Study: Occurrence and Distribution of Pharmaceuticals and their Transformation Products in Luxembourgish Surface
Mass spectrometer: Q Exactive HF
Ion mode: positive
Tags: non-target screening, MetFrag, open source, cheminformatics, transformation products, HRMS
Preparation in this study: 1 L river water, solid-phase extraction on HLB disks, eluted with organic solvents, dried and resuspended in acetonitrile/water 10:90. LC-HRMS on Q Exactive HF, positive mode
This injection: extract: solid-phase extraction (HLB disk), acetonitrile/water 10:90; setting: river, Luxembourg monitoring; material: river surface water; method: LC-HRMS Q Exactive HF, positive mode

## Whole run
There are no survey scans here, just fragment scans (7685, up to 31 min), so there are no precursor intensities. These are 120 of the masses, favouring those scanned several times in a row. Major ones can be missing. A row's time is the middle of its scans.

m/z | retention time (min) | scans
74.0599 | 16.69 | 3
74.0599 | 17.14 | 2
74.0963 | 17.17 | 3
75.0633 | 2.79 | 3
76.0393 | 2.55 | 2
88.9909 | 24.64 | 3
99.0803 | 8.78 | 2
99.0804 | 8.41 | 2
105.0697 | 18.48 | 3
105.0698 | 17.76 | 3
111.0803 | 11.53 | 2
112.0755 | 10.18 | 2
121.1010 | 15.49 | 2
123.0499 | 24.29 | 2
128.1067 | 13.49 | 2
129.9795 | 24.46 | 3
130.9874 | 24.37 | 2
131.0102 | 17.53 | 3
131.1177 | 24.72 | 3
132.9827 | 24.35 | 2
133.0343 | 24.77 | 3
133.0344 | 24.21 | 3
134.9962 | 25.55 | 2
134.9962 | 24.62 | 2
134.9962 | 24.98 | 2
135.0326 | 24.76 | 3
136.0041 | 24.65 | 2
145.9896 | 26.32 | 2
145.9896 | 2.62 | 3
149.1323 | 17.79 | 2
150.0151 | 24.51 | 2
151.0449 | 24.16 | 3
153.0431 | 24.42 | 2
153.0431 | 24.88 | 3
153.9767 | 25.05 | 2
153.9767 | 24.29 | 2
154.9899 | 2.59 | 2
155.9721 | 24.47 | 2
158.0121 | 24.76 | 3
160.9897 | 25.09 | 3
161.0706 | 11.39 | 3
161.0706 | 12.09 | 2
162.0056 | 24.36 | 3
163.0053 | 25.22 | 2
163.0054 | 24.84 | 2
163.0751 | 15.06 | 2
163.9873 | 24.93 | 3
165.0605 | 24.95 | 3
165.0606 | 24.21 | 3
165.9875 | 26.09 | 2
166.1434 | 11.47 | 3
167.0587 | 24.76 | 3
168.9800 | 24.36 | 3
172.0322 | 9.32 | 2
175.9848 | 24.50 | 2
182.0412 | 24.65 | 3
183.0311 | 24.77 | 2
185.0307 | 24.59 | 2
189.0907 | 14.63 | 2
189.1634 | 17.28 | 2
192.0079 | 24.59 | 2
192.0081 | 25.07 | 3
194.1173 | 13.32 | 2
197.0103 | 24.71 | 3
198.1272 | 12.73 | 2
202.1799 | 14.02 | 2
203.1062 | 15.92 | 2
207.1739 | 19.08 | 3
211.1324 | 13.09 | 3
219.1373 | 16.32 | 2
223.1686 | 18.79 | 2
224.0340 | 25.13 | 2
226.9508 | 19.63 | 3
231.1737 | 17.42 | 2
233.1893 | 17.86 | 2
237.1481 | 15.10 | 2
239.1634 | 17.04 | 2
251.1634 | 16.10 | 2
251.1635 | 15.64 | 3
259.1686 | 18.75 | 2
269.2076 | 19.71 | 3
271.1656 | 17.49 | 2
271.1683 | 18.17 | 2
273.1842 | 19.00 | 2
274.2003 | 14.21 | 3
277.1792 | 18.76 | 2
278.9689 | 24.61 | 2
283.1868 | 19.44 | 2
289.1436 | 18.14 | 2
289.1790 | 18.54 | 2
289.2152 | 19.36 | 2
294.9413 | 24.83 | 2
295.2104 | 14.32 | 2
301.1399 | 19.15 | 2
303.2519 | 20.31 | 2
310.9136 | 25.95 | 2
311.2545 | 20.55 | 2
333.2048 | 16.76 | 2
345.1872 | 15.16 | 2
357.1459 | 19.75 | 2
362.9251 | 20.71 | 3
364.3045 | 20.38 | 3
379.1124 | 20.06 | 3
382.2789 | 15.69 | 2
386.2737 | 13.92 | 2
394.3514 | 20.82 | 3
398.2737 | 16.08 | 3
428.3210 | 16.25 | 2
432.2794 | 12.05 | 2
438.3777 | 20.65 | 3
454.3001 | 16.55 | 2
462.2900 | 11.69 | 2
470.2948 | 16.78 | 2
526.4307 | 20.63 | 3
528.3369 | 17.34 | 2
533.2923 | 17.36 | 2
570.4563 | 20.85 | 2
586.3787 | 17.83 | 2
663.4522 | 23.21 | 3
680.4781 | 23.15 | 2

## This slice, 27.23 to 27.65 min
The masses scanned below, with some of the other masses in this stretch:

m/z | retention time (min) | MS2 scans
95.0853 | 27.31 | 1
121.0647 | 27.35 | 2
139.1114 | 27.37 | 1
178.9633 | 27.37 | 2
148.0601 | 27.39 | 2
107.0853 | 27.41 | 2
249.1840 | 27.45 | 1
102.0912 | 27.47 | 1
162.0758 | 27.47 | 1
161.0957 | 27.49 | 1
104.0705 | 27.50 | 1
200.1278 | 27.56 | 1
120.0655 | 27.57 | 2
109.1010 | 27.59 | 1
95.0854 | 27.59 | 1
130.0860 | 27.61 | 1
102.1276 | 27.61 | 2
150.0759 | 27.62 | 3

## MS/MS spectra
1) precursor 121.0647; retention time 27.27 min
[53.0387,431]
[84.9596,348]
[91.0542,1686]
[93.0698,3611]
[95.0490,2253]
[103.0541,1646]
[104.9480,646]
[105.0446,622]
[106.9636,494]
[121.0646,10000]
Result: Composition C8H9O+; not identified further. Estimated probability 1.00.
Assigned peaks:
53.0387: C4H5+ (loss of C4H4O)
91.0542: C7H7+ (loss of CH2O)
93.0698: C7H9+ (loss of CO)
95.0490: C6H7O+ (loss of C2H2)
103.0541: C8H7+ (loss of H2O)
121.0646: precursor

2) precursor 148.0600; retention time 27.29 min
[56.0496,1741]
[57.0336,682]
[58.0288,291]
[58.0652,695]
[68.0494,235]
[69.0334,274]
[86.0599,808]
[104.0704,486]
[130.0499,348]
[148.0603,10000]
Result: Ion C5H10NO4+, likely [M+H]+ of C5H9NO4; structure open. Estimated probability 0.86.
Possible structures for C5H9NO4 [M+H]+ (probability):
4,4-bis(hydroxymethyl)-1,3-oxazolidin-2-one, O=C1NC(CO)(CO)CO1 (6%)
5-[(1R)-1,2-dihydroxyethyl]-1,3-oxazolidin-2-one, O=C1NCC(C(O)CO)O1 (4%)
4,5-bis(hydroxymethyl)-1,3-oxazolidin-2-one, O=C1NC(CO)C(CO)O1 (4%)
5,5-bis(hydroxymethyl)-1,3-oxazolidin-2-one, O=C1NCC(CO)(CO)O1 (3%)
something else (83%)
Assigned peaks:
56.0496: C3H6N+ (loss of C2H4O4)
57.0336: C3H5O+ (loss of C2H5NO3)
58.0288: C2H4NO+ (loss of C3H6O3)
58.0652: C3H8N+ (loss of C2H2O4)
68.0494: C4H6N+ (loss of CH4O4)
69.0334: C4H5O+ (loss of CH5NO3)
86.0599: C4H8NO+ (loss of CH2O3)
104.0704: C4H10NO2+ (loss of CO2)
130.0499: C5H8NO3+ (loss of H2O)
148.0603: precursor

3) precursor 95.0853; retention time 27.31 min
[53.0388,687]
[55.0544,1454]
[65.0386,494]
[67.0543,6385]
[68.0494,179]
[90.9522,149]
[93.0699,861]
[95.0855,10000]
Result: Composition C7H11+; not identified further. Estimated probability 1.00.
Assigned peaks:
53.0388: C4H5+ (loss of C3H6)
55.0544: C4H7+ (loss of C3H4)
65.0386: C5H5+ (loss of C2H6)
67.0543: C5H7+ (loss of C2H4)
95.0855: precursor

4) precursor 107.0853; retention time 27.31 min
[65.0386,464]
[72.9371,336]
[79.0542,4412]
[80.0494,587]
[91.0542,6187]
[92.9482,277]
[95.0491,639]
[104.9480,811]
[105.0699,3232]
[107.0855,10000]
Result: Composition C8H11+; not identified further. Estimated probability 1.00.
Possible structures for C8H12O [M+H-H2O]+ (probability):
2,5-dimethylcyclohexa-2,4-dien-1-ol, CC1=CC=C(C)C(O)C1 (7%)
1,5-dimethylcyclohexa-2,4-dien-1-ol, CC1=CC=CC(C)(O)C1 (6%)
1,4-dimethylcyclohexa-2,4-dien-1-ol, CC1=CCC(C)(O)C=C1 (5%)
something else (82%)
Assigned peaks:
65.0386: C5H5+ (loss of C3H6)
79.0542: C6H7+ (loss of C2H4)
91.0542: C7H7+ (loss of CH4)
107.0855: precursor

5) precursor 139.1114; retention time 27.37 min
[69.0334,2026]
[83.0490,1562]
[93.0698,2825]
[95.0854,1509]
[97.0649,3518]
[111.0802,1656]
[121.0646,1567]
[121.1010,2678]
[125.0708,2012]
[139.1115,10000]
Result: Composition C9H15O+; not identified further. Estimated probability 0.99.
Assigned peaks:
69.0334: C4H5O+ (loss of C5H10)
83.0490: C5H7O+ (loss of C4H8)
93.0698: C7H9+ (loss of C2H6O)
95.0854: C7H11+ (loss of C2H4O)
97.0649: C6H9O+ (loss of C3H6)
111.0802: C7H11O+ (loss of C2H4)
121.1010: C9H13+ (loss of H2O)
139.1115: precursor

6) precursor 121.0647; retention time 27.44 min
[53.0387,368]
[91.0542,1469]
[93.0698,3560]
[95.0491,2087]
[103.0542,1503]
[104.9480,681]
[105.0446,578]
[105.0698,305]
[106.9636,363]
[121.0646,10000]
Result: Composition C8H9O+; not identified further. Estimated probability 1.00.
Assigned peaks:
53.0387: C4H5+ (loss of C4H4O)
91.0542: C7H7+ (loss of CH2O)
93.0698: C7H9+ (loss of CO)
95.0491: C6H7O+ (loss of C2H2)
103.0542: C8H7+ (loss of H2O)
121.0646: precursor

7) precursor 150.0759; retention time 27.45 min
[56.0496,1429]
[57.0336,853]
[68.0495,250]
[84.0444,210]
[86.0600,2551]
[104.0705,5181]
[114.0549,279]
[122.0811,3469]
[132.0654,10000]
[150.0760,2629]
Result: Ion C5H12NO4+, likely [M+H]+ of C5H11NO4; structure open. Estimated probability 0.99. Likely class: Carboxylic acids and derivatives.
Possible structures for C5H11NO4 [M+H]+ (probability):
N-[1,3-dihydroxy-2-(hydroxymethyl)propan-2-yl]formamide, O=CNC(CO)(CO)CO (48%)
N-(2,3,4-trihydroxybutyl)formamide, O=CNCC(O)C(O)CO (10%)
something else (42%)
Assigned peaks:
56.0496: C3H6N+ (loss of C2H6O4)
57.0336: C3H5O+ (loss of C2H7NO3)
86.0600: C4H8NO+ (loss of CH2O2 + H2O)
104.0705: C4H10NO2+ (loss of CH2O2)
122.0811: C4H12NO3+ (loss of CO)
132.0654: C5H10NO3+ (loss of H2O)
150.0760: precursor

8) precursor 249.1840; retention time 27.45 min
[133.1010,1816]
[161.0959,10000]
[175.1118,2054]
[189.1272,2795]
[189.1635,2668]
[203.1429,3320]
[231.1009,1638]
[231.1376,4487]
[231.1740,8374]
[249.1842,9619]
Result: Composition C16H25O2+; not identified further. Estimated probability 1.00.
Assigned peaks:
133.1010: C10H13+
161.0959: C11H13O+ (loss of C5H12O)
175.1118: C12H15O+ (loss of C4H10O)
189.1272: C13H17O+ (loss of C3H8O)
189.1635: C14H21+ (loss of C2H4O2)
203.1429: C14H19O+ (loss of C2H6O)
231.1740: C16H23O+ (loss of H2O)
249.1842: precursor

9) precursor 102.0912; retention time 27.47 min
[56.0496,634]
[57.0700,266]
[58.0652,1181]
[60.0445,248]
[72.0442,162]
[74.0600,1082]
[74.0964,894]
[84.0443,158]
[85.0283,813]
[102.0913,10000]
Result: Composition C5H12NO+; not identified further. Estimated probability 1.00.
Assigned peaks:
56.0496: C3H6N+ (loss of C2H6O)
57.0700: C4H9+ (loss of CH3NO)
58.0652: C3H8N+ (loss of C2H4O)
60.0445: C2H6NO+ (loss of C3H6)
72.0442: C3H6NO+ (loss of C2H6)
74.0600: C3H8NO+ (loss of C2H4)
74.0964: C4H12N+ (loss of CO)
102.0913: precursor

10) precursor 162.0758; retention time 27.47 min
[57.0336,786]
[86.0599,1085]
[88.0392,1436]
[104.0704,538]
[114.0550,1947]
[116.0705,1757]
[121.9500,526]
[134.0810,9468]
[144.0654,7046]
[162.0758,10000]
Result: Ion C6H12NO4+, likely [M+H]+ of C6H11NO4; structure open. Estimated probability 0.75.
Assigned peaks:
57.0336: C3H5O+
86.0599: C4H8NO+ (loss of C2H4O3)
88.0392: C3H6NO2+ (loss of C3H6O2)
104.0704: C4H10NO2+ (loss of C2H2O2)
114.0550: C5H8NO2+ (loss of CH4O2)
116.0705: C5H10NO2+ (loss of CH2O2)
134.0810: C5H12NO3+ (loss of CO)
144.0654: C6H10NO3+ (loss of H2O)
162.0758: precursor

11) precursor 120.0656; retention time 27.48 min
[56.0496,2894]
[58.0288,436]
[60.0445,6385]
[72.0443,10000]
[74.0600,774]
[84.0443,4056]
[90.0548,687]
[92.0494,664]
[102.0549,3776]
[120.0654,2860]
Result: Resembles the [M+H-H2O]+ spectrum of Glucosamine (NC1C(O)OC(CO)C(O)C1O, m/z 162.0761); the precursor differs by -C2H2O. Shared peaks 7, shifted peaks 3. Ion formula C4H10NO3+. The link is tentative.
Assigned peaks:
56.0496: C3H6N+ (loss of CH2O2 + H2O)
58.0288: C2H4NO+ (loss of C2H6O2)
60.0445: C2H6NO+ (loss of C2H4O2)
72.0443: C3H6NO+ (loss of CH4O2)
74.0600: C3H8NO+ (loss of CH2O2)
84.0443: C4H6NO+ (loss of 2 H2O)
90.0548: C3H8NO2+ (loss of CH2O)
102.0549: C4H8NO2+ (loss of H2O)
120.0654: precursor

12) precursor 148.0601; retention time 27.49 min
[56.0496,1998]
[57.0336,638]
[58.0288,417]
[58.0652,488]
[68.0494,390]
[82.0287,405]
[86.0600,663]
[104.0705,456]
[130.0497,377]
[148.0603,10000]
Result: Ion C5H10NO4+, likely [M+H]+ of C5H9NO4; structure open. Estimated probability 0.86.
Possible structures for C5H9NO4 [M+H]+ (probability):
4,4-bis(hydroxymethyl)-1,3-oxazolidin-2-one, O=C1NC(CO)(CO)CO1 (6%)
5-[(1R)-1,2-dihydroxyethyl]-1,3-oxazolidin-2-one, O=C1NCC(C(O)CO)O1 (4%)
4,5-bis(hydroxymethyl)-1,3-oxazolidin-2-one, O=C1NC(CO)C(CO)O1 (4%)
5,5-bis(hydroxymethyl)-1,3-oxazolidin-2-one, O=C1NCC(CO)(CO)O1 (3%)
something else (83%)
Assigned peaks:
56.0496: C3H6N+ (loss of C2H4O4)
57.0336: C3H5O+ (loss of C2H5NO3)
58.0288: C2H4NO+ (loss of C3H6O3)
58.0652: C3H8N+ (loss of C2H2O4)
68.0494: C4H6N+ (loss of CH4O4)
82.0287: C4H4NO+
86.0600: C4H8NO+ (loss of CH2O3)
104.0705: C4H10NO2+ (loss of CO2)
130.0497: C5H8NO3+ (loss of H2O)
148.0603: precursor

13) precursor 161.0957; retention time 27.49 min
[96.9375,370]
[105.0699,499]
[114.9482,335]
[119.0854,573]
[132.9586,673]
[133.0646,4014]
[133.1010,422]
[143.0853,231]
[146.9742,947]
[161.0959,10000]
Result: Composition C11H13O+; not identified further. Estimated probability 1.00.
Assigned peaks:
105.0699: C8H9+ (loss of C3H4O)
119.0854: C9H11+ (loss of C2H2O)
133.0646: C9H9O+ (loss of C2H4)
133.1010: C10H13+ (loss of CO)
143.0853: C11H11+ (loss of H2O)
161.0959: precursor

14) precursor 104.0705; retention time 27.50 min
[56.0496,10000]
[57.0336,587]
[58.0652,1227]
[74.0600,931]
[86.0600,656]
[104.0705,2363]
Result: Composition C4H10NO2+; not identified further. Estimated probability 1.00.
Assigned peaks:
56.0496: C3H6N+ (loss of CH4O2)
57.0336: C3H5O+ (loss of CH5NO)
58.0652: C3H8N+ (loss of CH2O2)
74.0600: C3H8NO+ (loss of CH2O)
86.0600: C4H8NO+ (loss of H2O)
104.0705: precursor

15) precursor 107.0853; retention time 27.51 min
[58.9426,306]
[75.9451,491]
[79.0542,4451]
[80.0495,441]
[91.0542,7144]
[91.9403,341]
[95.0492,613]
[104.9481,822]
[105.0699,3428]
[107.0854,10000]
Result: Composition C8H11+; not identified further. Estimated probability 1.00.
Possible structures for C8H12O [M+H-H2O]+ (probability):
2,5-dimethylcyclohexa-2,4-dien-1-ol, CC1=CC=C(C)C(O)C1 (7%)
1,5-dimethylcyclohexa-2,4-dien-1-ol, CC1=CC=CC(C)(O)C1 (6%)
1,4-dimethylcyclohexa-2,4-dien-1-ol, CC1=CCC(C)(O)C=C1 (5%)
something else (82%)
Assigned peaks:
79.0542: C6H7+ (loss of C2H4)
91.0542: C7H7+ (loss of CH4)
107.0854: precursor

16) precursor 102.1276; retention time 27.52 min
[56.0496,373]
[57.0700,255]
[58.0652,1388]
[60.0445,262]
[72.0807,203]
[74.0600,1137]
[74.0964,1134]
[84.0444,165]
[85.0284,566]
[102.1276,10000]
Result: Ion C6H16N+, likely [M+H]+ of C6H15N; structure open. Estimated probability 0.98.
Possible structures for C6H15N [M+H]+ (probability):
Triethylamine, CCN(CC)CC (44%)
something else (56%)
Assigned peaks:
57.0700: C4H9+ (loss of C2H7N)
58.0652: C3H8N+ (loss of C3H8)
72.0807: C4H10N+ (loss of C2H6)
74.0964: C4H12N+ (loss of C2H4)
102.1276: precursor

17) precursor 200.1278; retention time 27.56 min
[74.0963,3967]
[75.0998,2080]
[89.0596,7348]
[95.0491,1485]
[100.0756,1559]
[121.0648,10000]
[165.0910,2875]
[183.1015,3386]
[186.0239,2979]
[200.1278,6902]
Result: Composition C10H18NO3+; not identified further. Estimated probability 0.99. Likely class: Phenol ethers.
Assigned peaks:
89.0596: C4H9O2+
95.0491: C6H7O+
121.0648: C8H9O+
165.0910: C10H13O2+ (loss of H2O + NH3)
183.1015: C10H15O3+ (loss of NH3)
200.1278: precursor

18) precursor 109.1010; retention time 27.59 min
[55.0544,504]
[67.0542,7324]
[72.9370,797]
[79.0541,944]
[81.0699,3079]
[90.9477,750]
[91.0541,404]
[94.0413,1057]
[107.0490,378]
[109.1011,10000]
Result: Composition C8H13+; not identified further. Estimated probability 1.00.
Assigned peaks:
55.0544: C4H7+ (loss of C4H6)
67.0542: C5H7+ (loss of C3H6)
79.0541: C6H7+ (loss of C2H6)
81.0699: C6H9+ (loss of C2H4)
109.1011: precursor

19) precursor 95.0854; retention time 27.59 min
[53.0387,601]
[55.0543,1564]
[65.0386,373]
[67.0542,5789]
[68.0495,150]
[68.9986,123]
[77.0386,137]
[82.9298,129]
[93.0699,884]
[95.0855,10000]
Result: Composition C7H11+; not identified further. Estimated probability 1.00.
Assigned peaks:
53.0387: C4H5+ (loss of C3H6)
55.0543: C4H7+ (loss of C3H4)
65.0386: C5H5+ (loss of C2H6)
67.0542: C5H7+ (loss of C2H4)
95.0855: precursor

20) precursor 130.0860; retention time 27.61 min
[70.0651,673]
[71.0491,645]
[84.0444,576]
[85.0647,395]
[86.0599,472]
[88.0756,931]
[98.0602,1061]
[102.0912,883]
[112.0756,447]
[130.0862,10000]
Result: Composition C6H12NO2+; not identified further. Estimated probability 1.00.
Assigned peaks:
70.0651: C4H8N+ (loss of C2H4O2)
71.0491: C4H7O+ (loss of C2H5NO)
84.0444: C4H6NO+ (loss of C2H6O)
85.0647: C5H9O+ (loss of CH3NO)
86.0599: C4H8NO+ (loss of C2H4O)
88.0756: C4H10NO+ (loss of C2H2O)
98.0602: C5H8NO+ (loss of CH4O)
102.0912: C5H12NO+ (loss of CO)
112.0756: C6H10NO+ (loss of H2O)
130.0862: precursor

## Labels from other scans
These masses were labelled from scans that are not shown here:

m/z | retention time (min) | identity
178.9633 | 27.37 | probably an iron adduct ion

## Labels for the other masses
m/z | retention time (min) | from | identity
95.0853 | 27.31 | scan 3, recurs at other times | C7H11+ (perhaps background, or a peak's tail)
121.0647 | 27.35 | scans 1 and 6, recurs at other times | C8H9O+ (perhaps background, or a peak's tail)
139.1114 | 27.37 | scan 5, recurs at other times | C9H15O+ (perhaps background, or a peak's tail)
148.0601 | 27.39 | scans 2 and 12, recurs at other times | probably C5H9NO4 [M+H]+ (perhaps background, or a peak's tail)
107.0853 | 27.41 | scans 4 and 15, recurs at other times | C8H11+ (perhaps background, or a peak's tail)
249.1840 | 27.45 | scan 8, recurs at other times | C16H25O2+ (perhaps background, or a peak's tail)
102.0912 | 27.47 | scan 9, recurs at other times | C5H12NO+ (perhaps background, or a peak's tail)
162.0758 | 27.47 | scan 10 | probably C6H11NO4 [M+H]+
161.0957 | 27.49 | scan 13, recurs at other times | C11H13O+ (perhaps background, or a peak's tail)
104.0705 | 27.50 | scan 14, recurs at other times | C4H10NO2+ (perhaps background, or a peak's tail)
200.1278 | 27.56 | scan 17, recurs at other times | C10H18NO3+ (perhaps background, or a peak's tail)
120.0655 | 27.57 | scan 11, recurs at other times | C4H10NO3+ (perhaps background, or a peak's tail)
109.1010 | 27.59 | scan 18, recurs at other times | C8H13+ (perhaps background, or a peak's tail)
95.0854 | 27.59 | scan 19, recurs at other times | C7H11+ (perhaps background, or a peak's tail)
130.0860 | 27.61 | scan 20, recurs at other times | C6H12NO2+ (perhaps background, or a peak's tail)
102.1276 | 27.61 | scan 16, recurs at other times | probably C6H15N [M+H]+ (perhaps background, or a peak's tail)
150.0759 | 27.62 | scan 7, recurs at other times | probably C5H11NO4 [M+H]+ (perhaps background, or a peak's tail)